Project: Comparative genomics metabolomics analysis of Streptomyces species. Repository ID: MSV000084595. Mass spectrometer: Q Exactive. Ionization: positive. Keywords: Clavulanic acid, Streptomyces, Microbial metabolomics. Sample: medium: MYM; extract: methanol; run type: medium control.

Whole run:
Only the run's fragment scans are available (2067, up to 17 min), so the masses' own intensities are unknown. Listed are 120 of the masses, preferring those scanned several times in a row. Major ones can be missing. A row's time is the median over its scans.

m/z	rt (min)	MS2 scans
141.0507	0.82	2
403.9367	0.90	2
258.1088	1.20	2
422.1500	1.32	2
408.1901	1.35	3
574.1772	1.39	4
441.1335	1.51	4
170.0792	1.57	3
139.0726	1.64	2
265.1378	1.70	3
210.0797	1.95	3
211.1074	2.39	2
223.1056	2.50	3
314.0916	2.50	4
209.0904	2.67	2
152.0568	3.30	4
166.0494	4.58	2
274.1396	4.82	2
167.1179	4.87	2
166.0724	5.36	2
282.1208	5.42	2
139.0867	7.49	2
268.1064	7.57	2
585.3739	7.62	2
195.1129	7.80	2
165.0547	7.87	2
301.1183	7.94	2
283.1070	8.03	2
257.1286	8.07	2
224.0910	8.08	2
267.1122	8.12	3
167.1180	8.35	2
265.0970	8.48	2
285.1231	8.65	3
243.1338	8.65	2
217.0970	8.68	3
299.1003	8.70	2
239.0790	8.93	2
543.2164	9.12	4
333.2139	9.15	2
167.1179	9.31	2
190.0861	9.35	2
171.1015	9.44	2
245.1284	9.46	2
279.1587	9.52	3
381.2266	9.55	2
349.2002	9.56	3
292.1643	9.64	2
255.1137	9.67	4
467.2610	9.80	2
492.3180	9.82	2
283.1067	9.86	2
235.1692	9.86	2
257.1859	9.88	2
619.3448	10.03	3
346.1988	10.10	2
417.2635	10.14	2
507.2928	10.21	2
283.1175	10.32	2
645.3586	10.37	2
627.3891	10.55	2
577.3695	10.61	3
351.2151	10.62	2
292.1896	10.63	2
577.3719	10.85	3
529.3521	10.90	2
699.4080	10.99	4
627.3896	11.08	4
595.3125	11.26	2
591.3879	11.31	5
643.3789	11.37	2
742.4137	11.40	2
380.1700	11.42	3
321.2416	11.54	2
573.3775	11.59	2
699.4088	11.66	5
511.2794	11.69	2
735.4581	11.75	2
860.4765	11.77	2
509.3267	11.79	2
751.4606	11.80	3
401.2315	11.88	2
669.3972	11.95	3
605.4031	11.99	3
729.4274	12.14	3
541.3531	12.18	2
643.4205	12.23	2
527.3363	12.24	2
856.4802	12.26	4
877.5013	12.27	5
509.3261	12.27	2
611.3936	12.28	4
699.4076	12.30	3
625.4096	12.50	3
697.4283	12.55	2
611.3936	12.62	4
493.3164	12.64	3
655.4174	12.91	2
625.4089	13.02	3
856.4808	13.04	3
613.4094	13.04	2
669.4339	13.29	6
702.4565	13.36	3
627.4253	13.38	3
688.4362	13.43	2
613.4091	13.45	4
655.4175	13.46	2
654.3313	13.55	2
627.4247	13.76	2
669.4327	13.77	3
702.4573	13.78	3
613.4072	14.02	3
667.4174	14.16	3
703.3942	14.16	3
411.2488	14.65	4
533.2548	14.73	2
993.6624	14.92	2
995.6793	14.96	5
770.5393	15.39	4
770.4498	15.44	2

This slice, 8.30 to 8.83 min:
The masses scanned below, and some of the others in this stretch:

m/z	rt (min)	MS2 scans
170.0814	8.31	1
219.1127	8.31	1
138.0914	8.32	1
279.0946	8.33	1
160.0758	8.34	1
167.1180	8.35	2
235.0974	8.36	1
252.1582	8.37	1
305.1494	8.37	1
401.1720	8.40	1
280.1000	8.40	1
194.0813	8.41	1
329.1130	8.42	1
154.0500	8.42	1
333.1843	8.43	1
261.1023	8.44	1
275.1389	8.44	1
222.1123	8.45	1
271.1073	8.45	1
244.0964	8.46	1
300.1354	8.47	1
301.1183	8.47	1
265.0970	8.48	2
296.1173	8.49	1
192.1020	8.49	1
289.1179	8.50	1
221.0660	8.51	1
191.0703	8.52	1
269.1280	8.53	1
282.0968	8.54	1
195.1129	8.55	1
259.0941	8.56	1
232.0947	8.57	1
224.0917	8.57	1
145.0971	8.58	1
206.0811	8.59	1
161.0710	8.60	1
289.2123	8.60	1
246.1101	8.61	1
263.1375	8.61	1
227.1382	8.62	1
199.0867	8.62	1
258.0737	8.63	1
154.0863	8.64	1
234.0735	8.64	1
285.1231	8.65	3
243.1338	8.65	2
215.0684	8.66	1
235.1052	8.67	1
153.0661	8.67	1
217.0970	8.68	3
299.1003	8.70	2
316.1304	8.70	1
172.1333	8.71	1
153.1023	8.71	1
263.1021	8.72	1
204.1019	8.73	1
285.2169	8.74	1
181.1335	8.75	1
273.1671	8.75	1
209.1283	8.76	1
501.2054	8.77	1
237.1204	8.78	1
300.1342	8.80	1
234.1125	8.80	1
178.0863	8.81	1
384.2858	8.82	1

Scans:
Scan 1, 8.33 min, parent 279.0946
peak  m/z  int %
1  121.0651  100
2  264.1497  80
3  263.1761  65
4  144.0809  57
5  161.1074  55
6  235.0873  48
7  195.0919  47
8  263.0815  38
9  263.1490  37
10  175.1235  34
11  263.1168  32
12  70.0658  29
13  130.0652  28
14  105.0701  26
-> Low-mass fragments fit 121.0651 C8H9O+, 70.0658 C4H8N+. Commonly read as 70.0658 (proline immonium), though other structures fit. No confident formula. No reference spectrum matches.

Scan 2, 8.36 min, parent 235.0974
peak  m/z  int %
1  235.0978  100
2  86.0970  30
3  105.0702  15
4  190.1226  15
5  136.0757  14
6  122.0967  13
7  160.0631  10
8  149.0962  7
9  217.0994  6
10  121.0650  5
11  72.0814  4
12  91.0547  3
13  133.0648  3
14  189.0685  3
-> Neutral losses: C3H2O3 to 149.0962. Low-mass fragments fit 149.0962 C10H13O+, 121.0650 C8H9O+, 105.0702 C8H9+, 91.0547 C7H7+, 86.0970 C5H12N+, 72.0814 C4H10N+. Commonly read as 86.0970 (leucine or isoleucine immonium), though other structures fit. No confident formula. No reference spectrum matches.

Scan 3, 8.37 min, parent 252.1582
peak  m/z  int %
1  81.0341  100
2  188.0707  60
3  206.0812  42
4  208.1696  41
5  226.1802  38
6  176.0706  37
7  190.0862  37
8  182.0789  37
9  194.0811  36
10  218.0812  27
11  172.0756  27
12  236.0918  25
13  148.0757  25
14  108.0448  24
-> Neutral losses: CO2 to 208.1696. Low-mass fragments fit 108.0448 C6H6NO+, 81.0341 C5H5O+. No confident formula. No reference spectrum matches.

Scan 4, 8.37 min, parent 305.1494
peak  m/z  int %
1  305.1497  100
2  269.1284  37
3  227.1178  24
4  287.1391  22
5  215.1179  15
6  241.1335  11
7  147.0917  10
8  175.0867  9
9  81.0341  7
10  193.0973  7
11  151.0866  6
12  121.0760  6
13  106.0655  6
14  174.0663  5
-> Best ion formula, uncertain: C16H21N2O4+. This scan alone may not settle the call. Estimated probability 0.89.
Structure candidates for C16H20N2O4 [M+H]+, most likely first: OCC1C(O)C(O)C(O)c2nc(CCc3ccccc3)cn21 (11%) | something else (89%)
Assigned peaks: 81.0341 = C5H5O+ | 106.0655 = C7H8N+ | 121.0760 = C7H9N2+ | 147.0917 = C9H11N2+ | 151.0866 = C8H11N2O+ | 175.0867 = C10H11N2O+ | 193.0973 = C10H13N2O2+ | 215.1179 = C13H15N2O+ (C3H6O3 lost) | 227.1178 = C14H15N2O+ (C2H6O3 lost) | 241.1335 = C15H17N2O+ (CH2O2 + H2O lost) | 269.1284 = C16H17N2O2+ (2 H2O lost) | 287.1391 = C16H19N2O3+ (H2O lost) | 305.1497 = C16H21N2O4+ (precursor)

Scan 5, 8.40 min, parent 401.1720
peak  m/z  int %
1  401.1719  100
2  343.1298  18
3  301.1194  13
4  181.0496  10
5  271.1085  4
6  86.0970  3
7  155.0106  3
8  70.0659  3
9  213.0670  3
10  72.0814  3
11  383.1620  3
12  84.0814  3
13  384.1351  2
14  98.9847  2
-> C16H30N2NaO6S+; most likely C16H30N2O6S as [M+Na]+. No structure assigned. Estimated probability 0.71.
Assigned peaks: 70.0659 = C4H8N+ | 72.0814 = C4H10N+ | 84.0814 = C5H10N+ | 86.0970 = C5H12N+ | 181.0496 = C9H9O4+ | 271.1085 = C10H20N2NaO3S+ | 301.1194 = C11H22N2NaO4S+ | 343.1298 = C13H24N2NaO5S+ (C3H6O lost) | 383.1620 = C16H28N2NaO5S+ (H2O lost) | 401.1719 = C16H30N2NaO6S+ (precursor)

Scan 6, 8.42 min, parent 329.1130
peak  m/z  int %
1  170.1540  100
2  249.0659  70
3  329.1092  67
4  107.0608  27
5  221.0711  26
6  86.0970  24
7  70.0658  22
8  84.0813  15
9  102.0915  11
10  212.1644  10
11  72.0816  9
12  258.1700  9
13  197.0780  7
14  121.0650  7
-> Low-mass fragments fit 121.0650 C8H9O+, 107.0608 C6H7N2+, 102.0915 C5H12NO+, 86.0970 C5H12N+, 84.0813 C5H10N+, 70.0658 C4H8N+. Commonly read as 86.0970 (leucine or isoleucine immonium), 70.0658 (proline immonium), though other structures fit. No confident formula. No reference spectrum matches.

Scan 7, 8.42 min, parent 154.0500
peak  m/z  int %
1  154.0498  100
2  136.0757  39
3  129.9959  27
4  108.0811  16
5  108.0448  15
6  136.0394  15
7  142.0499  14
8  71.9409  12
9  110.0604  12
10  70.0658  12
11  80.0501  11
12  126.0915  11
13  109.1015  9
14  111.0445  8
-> C7H8NO3+; most likely C7H7NO3 as [M+H]+. No structure assigned.

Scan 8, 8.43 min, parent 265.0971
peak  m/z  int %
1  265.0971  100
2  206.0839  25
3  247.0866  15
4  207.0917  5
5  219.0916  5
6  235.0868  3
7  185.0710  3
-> [M+H]+ of C16H12N2O2, probably Perlolyrine, OCc1ccc(-c2nccc3c2[nH]c2ccccc23)o1. Estimated probability 0.74.
Structure candidates for C16H12N2O2 [M+H]+, most likely first: Perlolyrine, OCc1ccc(-c2nccc3c2[nH]c2ccccc23)o1 (74%) | something else (26%)
Assigned peaks: 185.0710 = C11H9N2O+ (C5H4O lost) | 206.0839 = C14H10N2+• | 207.0917 = C14H11N2+ (C2H2O2 lost) | 219.0916 = C15H11N2+ (CH2O2 lost) | 235.0868 = C15H11N2O+ (CH2O lost) | 247.0866 = C16H11N2O+ (H2O lost) | 265.0971 = C16H13N2O2+ (precursor)

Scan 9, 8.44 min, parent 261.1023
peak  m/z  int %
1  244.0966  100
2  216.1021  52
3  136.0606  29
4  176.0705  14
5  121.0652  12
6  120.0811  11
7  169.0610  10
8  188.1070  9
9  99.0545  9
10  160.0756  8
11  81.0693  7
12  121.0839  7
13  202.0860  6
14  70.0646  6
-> Low-mass fragments fit 169.0610 C7H9N2O3+, 121.0652 C8H9O+, 120.0811 C8H10N+. No confident formula. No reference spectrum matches.

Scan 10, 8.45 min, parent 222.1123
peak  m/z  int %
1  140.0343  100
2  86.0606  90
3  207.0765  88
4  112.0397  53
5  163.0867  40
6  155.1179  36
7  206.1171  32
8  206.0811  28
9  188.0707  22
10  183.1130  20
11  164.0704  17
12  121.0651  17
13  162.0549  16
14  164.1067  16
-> C12H16NO3+; most likely C12H15NO3 as [M+H]+. No structure assigned. Estimated probability 0.89.
Assigned peaks: 86.0606 = C4H8NO+ | 112.0397 = C5H6NO2+ | 121.0651 = C8H9O+ | 140.0343 = C6H6NO3+ (C6H10 lost) | 162.0549 = C9H8NO2+ (C3H8O lost) | 164.0704 = C9H10NO2+ (C3H6O lost) | 164.1067 = C10H14NO+ (C2H2O2 lost) | 188.0707 = C11H10NO2+ | 206.0811 = C11H12NO3+ (CH4 lost)

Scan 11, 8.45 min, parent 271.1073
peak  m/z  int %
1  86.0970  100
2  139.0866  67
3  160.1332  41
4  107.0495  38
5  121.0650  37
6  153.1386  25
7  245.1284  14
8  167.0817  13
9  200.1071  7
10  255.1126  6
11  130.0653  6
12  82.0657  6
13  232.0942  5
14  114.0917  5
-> Composition C15H15N2O3+; not identified further. This ion alone may not settle the call.

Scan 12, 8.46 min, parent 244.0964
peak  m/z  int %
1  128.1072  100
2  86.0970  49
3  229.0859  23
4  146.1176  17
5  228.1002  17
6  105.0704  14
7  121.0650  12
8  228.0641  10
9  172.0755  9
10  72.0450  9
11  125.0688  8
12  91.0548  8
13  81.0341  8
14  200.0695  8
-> Candidate ion formulas, none certain: C14H14NO3+ 0.65. If right, neutral C14H13NO3, [M+H]+. If C14H14NO3+: fragment formulas: 172.0755 C11H10NO+, 121.0650 C8H9O+, 105.0704 C8H9+, 91.0548 C7H7+, 81.0341 C5H5O+, 72.0450 C3H6NO+. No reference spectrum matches.

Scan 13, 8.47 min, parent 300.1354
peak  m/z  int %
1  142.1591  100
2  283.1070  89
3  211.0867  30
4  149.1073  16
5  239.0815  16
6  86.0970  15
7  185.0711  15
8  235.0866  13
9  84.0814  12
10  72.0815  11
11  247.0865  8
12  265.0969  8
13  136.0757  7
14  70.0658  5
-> Low-mass fragments fit 149.1073 C9H13N2+, 142.1591 C9H20N+, 136.0757 C8H10NO+, 86.0970 C5H12N+, 84.0814 C5H10N+, 72.0815 C4H10N+, 70.0658 C4H8N+. Commonly read as 86.0970 (leucine or isoleucine immonium), though other structures fit. No confident formula. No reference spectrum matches.

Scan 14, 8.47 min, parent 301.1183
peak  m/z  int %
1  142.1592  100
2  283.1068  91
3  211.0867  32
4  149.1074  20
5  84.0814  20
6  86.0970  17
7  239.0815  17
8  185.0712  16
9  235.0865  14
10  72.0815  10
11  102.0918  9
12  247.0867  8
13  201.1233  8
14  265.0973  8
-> Composition C16H17N2O4+; not identified further.

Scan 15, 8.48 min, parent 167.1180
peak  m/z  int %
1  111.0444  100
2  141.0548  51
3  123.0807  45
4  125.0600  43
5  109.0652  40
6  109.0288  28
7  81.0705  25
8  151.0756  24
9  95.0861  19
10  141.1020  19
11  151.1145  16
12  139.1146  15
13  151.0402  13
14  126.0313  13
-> Best ion formula, uncertain: C9H15N2O+. This scan alone may not settle the call. Much of the strong signal is not assigned to this ion.

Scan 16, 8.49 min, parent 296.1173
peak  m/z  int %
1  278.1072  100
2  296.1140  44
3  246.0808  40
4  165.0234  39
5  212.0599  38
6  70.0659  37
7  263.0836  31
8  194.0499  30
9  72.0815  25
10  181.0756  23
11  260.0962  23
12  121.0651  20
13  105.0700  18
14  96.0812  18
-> Best ion formula, uncertain: C12H18N5O2S+. This scan alone may not settle the call. Estimated probability 0.80.
Assigned peaks: 70.0659 = C4H8N+ | 72.0815 = C4H10N+ | 96.0812 = C6H10N+ | 105.0700 = C8H9+ | 121.0651 = C8H9O+ | 165.0234 = C6H5N4S+ | 181.0756 = C4H13N4O2S+ | 194.0499 = C7H8N5S+ | 212.0599 = C7H10N5OS+ (C5H8O lost) | 246.0808 = C11H12N5S+ | 260.0962 = C12H14N5S+ (2 H2O lost) | 263.0836 = C11H13N5OS+• | 278.1072 = C12H16N5OS+ (H2O lost)

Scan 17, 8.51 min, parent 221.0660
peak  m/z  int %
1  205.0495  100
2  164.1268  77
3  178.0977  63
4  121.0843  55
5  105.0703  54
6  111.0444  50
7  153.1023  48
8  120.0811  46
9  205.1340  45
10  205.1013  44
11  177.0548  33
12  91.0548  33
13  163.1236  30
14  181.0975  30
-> Low-mass fragments fit 111.0444 C6H7O2+. No confident formula. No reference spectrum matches.

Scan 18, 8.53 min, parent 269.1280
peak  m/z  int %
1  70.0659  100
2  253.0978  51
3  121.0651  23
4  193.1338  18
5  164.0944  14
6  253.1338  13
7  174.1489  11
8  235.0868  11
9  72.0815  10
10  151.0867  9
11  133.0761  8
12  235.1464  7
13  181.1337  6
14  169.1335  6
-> Best ion formula, uncertain: C16H17N2O2+. This spectrum alone may not be enough to confirm it. Estimated probability 0.60.
Assigned peaks: 70.0659 = C4H8N+ | 72.0815 = C4H10N+ | 121.0651 = C8H9O+ | 133.0761 = C8H9N2+ | 151.0867 = C8H11N2O+ | 164.0944 = C9H12N2O+• | 235.0868 = C15H11N2O+ | 253.0978 = C15H13N2O2+ (CH4 lost)

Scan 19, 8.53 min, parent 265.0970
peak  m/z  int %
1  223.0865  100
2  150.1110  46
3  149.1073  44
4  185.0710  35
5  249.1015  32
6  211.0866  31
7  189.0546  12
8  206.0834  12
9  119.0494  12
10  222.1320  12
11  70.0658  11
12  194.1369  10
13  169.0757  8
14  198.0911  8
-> Reads as metal adduct ion. Estimated probability 0.54.

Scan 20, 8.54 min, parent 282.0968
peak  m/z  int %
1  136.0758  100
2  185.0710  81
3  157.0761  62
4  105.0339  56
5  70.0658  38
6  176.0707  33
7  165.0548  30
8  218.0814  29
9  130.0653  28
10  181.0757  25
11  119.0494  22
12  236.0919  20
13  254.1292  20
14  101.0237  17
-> [M+H]+ of C13H15NO6; a weak lead is O=C(O)CCC(=O)NC(Cc1ccc(O)cc1)C(=O)O or something close to it. Estimated probability 0.51. Likely class: Carboxylic acids and derivatives.
Structure candidates for C13H15NO6 [M+H]+, most likely first: O=C(O)CCC(=O)NC(Cc1ccc(O)cc1)C(=O)O (36%) | something else (64%)
Assigned peaks: 70.0658 = C4H8N+ | 101.0237 = C4H5O3+ | 105.0339 = C7H5O+ | 119.0494 = C8H7O+ | 130.0653 = C9H8N+ | 136.0758 = C8H10NO+ | 165.0548 = C9H9O3+ | 176.0707 = C10H10NO2+ | 218.0814 = C12H12NO3+ (CH2O2 + H2O lost) | 236.0919 = C12H14NO4+ (CH2O2 lost)

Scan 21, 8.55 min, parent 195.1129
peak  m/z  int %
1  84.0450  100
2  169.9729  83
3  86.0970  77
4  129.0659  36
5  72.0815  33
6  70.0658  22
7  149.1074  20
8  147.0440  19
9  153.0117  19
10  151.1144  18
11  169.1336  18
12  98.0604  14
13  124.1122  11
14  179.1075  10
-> Best ion formula, uncertain: C10H15N2O2+. Estimated probability 0.72.
Assigned peaks: 70.0658 = C4H8N+ | 72.0815 = C4H10N+ | 84.0450 = C4H6NO+ | 86.0970 = C5H12N+ | 98.0604 = C5H8NO+ (C5H7NO lost) | 124.1122 = C8H14N+ (C2HNO2 lost) | 129.0659 = C5H9N2O2+ (C5H6 lost) | 149.1074 = C9H13N2+ (CH2O2 lost)

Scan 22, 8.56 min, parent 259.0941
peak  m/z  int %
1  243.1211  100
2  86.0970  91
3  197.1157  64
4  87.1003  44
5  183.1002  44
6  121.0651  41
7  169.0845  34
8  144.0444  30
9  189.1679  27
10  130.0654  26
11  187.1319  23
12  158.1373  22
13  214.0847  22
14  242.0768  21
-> Low-mass fragments fit 130.0654 C9H8N+, 121.0651 C8H9O+, 86.0970 C5H12N+. Commonly read as 130.0654 (indole methylene), though other structures fit. No confident formula. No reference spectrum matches.

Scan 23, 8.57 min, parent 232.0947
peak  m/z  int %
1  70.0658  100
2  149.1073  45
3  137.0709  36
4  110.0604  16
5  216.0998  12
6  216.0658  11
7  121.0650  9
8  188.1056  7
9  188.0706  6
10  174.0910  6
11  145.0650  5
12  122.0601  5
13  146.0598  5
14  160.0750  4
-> Low-mass fragments fit 137.0709 C7H9N2O+, 121.0650 C8H9O+, 110.0604 C6H8NO+, 70.0658 C4H8N+. Commonly read as 70.0658 (proline immonium), though other structures fit. No confident formula. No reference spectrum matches.

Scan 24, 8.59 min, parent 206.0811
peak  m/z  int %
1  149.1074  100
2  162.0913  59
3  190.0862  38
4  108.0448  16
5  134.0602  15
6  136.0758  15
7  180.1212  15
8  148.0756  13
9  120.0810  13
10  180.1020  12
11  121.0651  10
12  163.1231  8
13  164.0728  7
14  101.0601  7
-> Best ion formula, uncertain: C11H12NO3+.

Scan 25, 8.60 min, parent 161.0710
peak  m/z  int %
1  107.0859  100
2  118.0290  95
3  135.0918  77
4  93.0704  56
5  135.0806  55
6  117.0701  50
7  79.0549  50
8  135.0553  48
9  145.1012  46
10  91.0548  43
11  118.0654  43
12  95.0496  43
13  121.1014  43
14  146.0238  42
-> Best ion formula, uncertain: C9H9N2O+.

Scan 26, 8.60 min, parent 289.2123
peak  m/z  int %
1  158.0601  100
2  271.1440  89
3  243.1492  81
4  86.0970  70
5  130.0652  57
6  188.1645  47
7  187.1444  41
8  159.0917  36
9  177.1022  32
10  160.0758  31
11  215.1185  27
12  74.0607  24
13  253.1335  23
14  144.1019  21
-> Low-mass fragments fit 144.1019 C7H14NO2+, 86.0970 C5H12N+, 74.0607 C3H8NO+. No confident formula. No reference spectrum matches.

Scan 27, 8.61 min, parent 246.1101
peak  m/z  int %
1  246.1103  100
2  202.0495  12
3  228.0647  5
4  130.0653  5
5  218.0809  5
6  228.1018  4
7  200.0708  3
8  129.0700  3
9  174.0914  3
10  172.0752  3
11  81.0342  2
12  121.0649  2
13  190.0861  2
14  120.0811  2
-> Low-mass fragments fit 121.0649 C8H9O+, 120.0811 C8H10N+, 81.0342 C5H5O+. Commonly read as 120.0811 (phenylalanine immonium), though other structures fit. No confident formula. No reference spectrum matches.

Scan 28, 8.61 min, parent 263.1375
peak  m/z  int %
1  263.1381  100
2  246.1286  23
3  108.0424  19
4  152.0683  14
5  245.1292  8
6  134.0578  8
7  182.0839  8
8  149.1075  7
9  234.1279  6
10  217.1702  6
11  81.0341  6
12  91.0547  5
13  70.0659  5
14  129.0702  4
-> Best ion formula, uncertain: C12H20N2NaO3+. This scan alone may not settle the call. Estimated probability 0.58.
Structure candidates for C12H20N2O3 [M+Na]+, most likely first: 1-[1-[1-(2-oxopyrrolidin-1-yl)ethoxy]ethyl]pyrrolidin-2-one, CC(OC(C)N1CCCC1=O)N1CCCC1=O (15%) | C=C(C)C(=O)NC(C)OC(C)NC(=O)C(=C)C (4%) | something else (81%)
Assigned peaks: 70.0659 = C4H8N+ | 81.0341 = C5H5O+ | 91.0547 = C7H7+ | 108.0424 = C4H7NNaO+ | 129.0702 = C10H9+ | 134.0578 = C6H9NNaO+ | 149.1075 = C9H13N2+ | 152.0683 = C6H11NNaO2+ | 263.1381 = C12H20N2NaO3+ (precursor)

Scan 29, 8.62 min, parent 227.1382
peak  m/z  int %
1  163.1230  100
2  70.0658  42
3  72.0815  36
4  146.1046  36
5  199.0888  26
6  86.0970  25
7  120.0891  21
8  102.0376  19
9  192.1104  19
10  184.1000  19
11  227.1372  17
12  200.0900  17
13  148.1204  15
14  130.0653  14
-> Best ion formula, uncertain: C11H19N2O3+. This scan alone may not settle the call. Estimated probability 0.64.
Assigned peaks: 70.0658 = C4H8N+ | 72.0815 = C4H10N+ | 86.0970 = C5H12N+ | 130.0653 = C9H8N+ | 163.1230 = C10H15N2+ (CH2O2 + H2O lost) | 227.1372 = C11H19N2O3+ (precursor)

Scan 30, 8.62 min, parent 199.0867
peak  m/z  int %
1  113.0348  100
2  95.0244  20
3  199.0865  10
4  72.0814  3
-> Composition C12H11N2O+; not identified further. This ion alone may not settle the call. Much of the strong signal is not assigned to this ion.

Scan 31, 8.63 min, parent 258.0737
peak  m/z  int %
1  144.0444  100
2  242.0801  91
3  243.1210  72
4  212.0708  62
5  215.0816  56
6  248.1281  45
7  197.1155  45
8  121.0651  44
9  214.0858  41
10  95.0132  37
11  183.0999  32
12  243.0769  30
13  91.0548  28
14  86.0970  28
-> Best ion formula, uncertain: C12H13NNaO4+. This ion alone may not settle the call.

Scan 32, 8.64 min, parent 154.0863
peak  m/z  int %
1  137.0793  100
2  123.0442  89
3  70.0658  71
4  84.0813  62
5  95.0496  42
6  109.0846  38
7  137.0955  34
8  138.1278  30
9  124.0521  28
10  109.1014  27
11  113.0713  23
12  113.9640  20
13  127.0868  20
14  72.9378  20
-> C8H12NO2+; most likely C8H11NO2 as [M+H]+. No structure assigned. Estimated probability 0.81.
Assigned peaks: 70.0658 = C4H8N+ (C4H4O2 lost) | 84.0813 = C5H10N+ (C3H2O2 lost) | 95.0496 = C6H7O+ (C2H5NO lost) | 123.0442 = C7H7O2+ (CH5N lost) | 124.0521 = C7H8O2+•

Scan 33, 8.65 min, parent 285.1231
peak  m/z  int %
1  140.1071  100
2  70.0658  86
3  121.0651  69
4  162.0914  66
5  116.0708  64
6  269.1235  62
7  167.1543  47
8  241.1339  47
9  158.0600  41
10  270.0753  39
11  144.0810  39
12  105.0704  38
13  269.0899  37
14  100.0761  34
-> Best ion formula, uncertain: C16H17N2O3+. This scan alone may not settle the call. Estimated probability 0.70.
Structure candidates for C16H16N2O3 [M+H]+, most likely first: Fusarindole D, O=C(CCC(O)CO)c1nccc2c1[nH]c1ccccc12 (26%) | Fusarindole E, O=C(c1nccc2c1[nH]c1ccccc12)C(O)CCCO (5%) | something else (69%)
Assigned peaks: 70.0658 = C4H8N+ | 100.0761 = C5H10NO+ | 105.0704 = C8H9+ | 116.0708 = C5H10NO2+ | 121.0651 = C8H9O+ | 144.0810 = C10H10N+ | 158.0600 = C10H8NO+ | 162.0914 = C10H12NO+ | 241.1339 = C15H17N2O+ (CO2 lost)

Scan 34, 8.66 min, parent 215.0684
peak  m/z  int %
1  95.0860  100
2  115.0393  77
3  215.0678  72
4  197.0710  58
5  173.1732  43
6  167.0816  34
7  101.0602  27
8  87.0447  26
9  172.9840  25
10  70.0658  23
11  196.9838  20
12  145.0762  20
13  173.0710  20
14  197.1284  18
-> Low-mass fragments fit 145.0762 C9H9N2+, 115.0393 C5H7O3+, 101.0602 C5H9O2+, 95.0860 C7H11+, 87.0447 C4H7O2+. No confident formula. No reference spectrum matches.

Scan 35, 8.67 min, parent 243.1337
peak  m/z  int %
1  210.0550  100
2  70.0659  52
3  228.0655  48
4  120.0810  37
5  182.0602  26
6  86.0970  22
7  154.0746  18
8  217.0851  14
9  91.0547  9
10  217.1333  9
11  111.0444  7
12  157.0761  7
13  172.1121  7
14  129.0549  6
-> Composition C11H19N2O4+; not identified further. This scan alone may not settle the call. Much of the strong signal is not assigned to this ion.

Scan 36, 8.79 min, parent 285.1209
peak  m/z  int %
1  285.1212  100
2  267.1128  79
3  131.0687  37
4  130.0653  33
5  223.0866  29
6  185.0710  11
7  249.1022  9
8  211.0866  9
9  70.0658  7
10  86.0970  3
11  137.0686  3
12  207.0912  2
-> C14H18N2NaO3+; most likely C14H18N2O3 as [M+Na]+. No structure assigned.

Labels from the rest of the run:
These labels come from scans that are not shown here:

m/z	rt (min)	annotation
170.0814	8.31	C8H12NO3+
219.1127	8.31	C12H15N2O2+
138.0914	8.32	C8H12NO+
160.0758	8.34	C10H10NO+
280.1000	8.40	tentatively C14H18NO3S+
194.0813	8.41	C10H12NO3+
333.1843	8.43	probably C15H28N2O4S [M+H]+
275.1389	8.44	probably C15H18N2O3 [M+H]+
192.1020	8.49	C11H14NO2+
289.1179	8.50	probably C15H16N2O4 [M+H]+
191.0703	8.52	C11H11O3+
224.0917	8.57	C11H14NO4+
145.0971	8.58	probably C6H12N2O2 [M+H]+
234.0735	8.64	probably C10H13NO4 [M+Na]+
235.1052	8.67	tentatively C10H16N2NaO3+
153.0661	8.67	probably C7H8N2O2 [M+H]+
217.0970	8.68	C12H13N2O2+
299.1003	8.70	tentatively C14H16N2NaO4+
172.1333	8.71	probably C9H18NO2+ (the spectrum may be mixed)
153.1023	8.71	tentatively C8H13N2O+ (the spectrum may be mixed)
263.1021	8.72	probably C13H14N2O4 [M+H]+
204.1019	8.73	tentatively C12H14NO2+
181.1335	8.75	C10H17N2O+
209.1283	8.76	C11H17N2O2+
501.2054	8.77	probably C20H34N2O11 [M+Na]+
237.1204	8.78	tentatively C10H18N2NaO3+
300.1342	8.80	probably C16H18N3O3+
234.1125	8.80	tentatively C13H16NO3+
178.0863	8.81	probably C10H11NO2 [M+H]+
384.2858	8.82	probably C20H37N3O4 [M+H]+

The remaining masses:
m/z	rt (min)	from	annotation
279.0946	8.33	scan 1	not assigned
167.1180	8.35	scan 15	tentatively C9H15N2O+ (the spectrum may be mixed)
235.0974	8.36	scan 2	not assigned
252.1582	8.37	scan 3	not assigned
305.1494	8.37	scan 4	tentatively C16H21N2O4+
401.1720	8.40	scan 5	probably C16H30N2O6S [M+Na]+
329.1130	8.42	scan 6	not assigned
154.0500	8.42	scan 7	probably C7H7NO3 [M+H]+
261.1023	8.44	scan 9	not assigned
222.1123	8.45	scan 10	probably C12H15NO3 [M+H]+
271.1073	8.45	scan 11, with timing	probably [M+H-H2O]+ of the molecule that gives 289.1179 (C15H16N2O4)
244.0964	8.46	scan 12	not assigned
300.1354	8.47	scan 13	not assigned
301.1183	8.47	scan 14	probably C16H17N2O4+
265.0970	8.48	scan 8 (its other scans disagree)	likely Perlolyrine, C16H12N2O2 [M+H]+
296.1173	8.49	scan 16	tentatively C12H18N5O2S+
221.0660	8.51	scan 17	not assigned
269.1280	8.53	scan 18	tentatively C16H17N2O2+
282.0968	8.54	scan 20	tentatively O=C(O)CCC(=O)NC(Cc1ccc(O)cc1)C(=O)O or an isomer, C13H15NO6 [M+H]+
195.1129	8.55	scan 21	tentatively C10H15N2O2+
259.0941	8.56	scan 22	not assigned
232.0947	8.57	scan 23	not assigned
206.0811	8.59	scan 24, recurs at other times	tentatively C11H12NO3+ (perhaps background, or a peak's tail)
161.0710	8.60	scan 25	tentatively C9H9N2O+
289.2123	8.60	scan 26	not assigned
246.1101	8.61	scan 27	not assigned
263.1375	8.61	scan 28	tentatively C12H20N2NaO3+
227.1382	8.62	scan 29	tentatively C11H19N2O3+
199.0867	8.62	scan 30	probably C12H11N2O+ (the spectrum may be mixed)
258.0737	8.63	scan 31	tentatively C12H13NNaO4+
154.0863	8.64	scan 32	probably C8H11NO2 [M+H]+
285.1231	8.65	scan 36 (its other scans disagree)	probably C14H18N2O3 [M+Na]+
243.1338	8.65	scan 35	probably C11H19N2O4+ (the spectrum may be mixed)
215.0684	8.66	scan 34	not assigned
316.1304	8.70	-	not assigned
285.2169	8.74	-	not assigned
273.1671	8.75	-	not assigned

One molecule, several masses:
- At 8.50 min, 2 masses probably come from one molecule, C15H16N2O4: 289.1179 [M+H]+ and 271.1073 [M+H-H2O]+.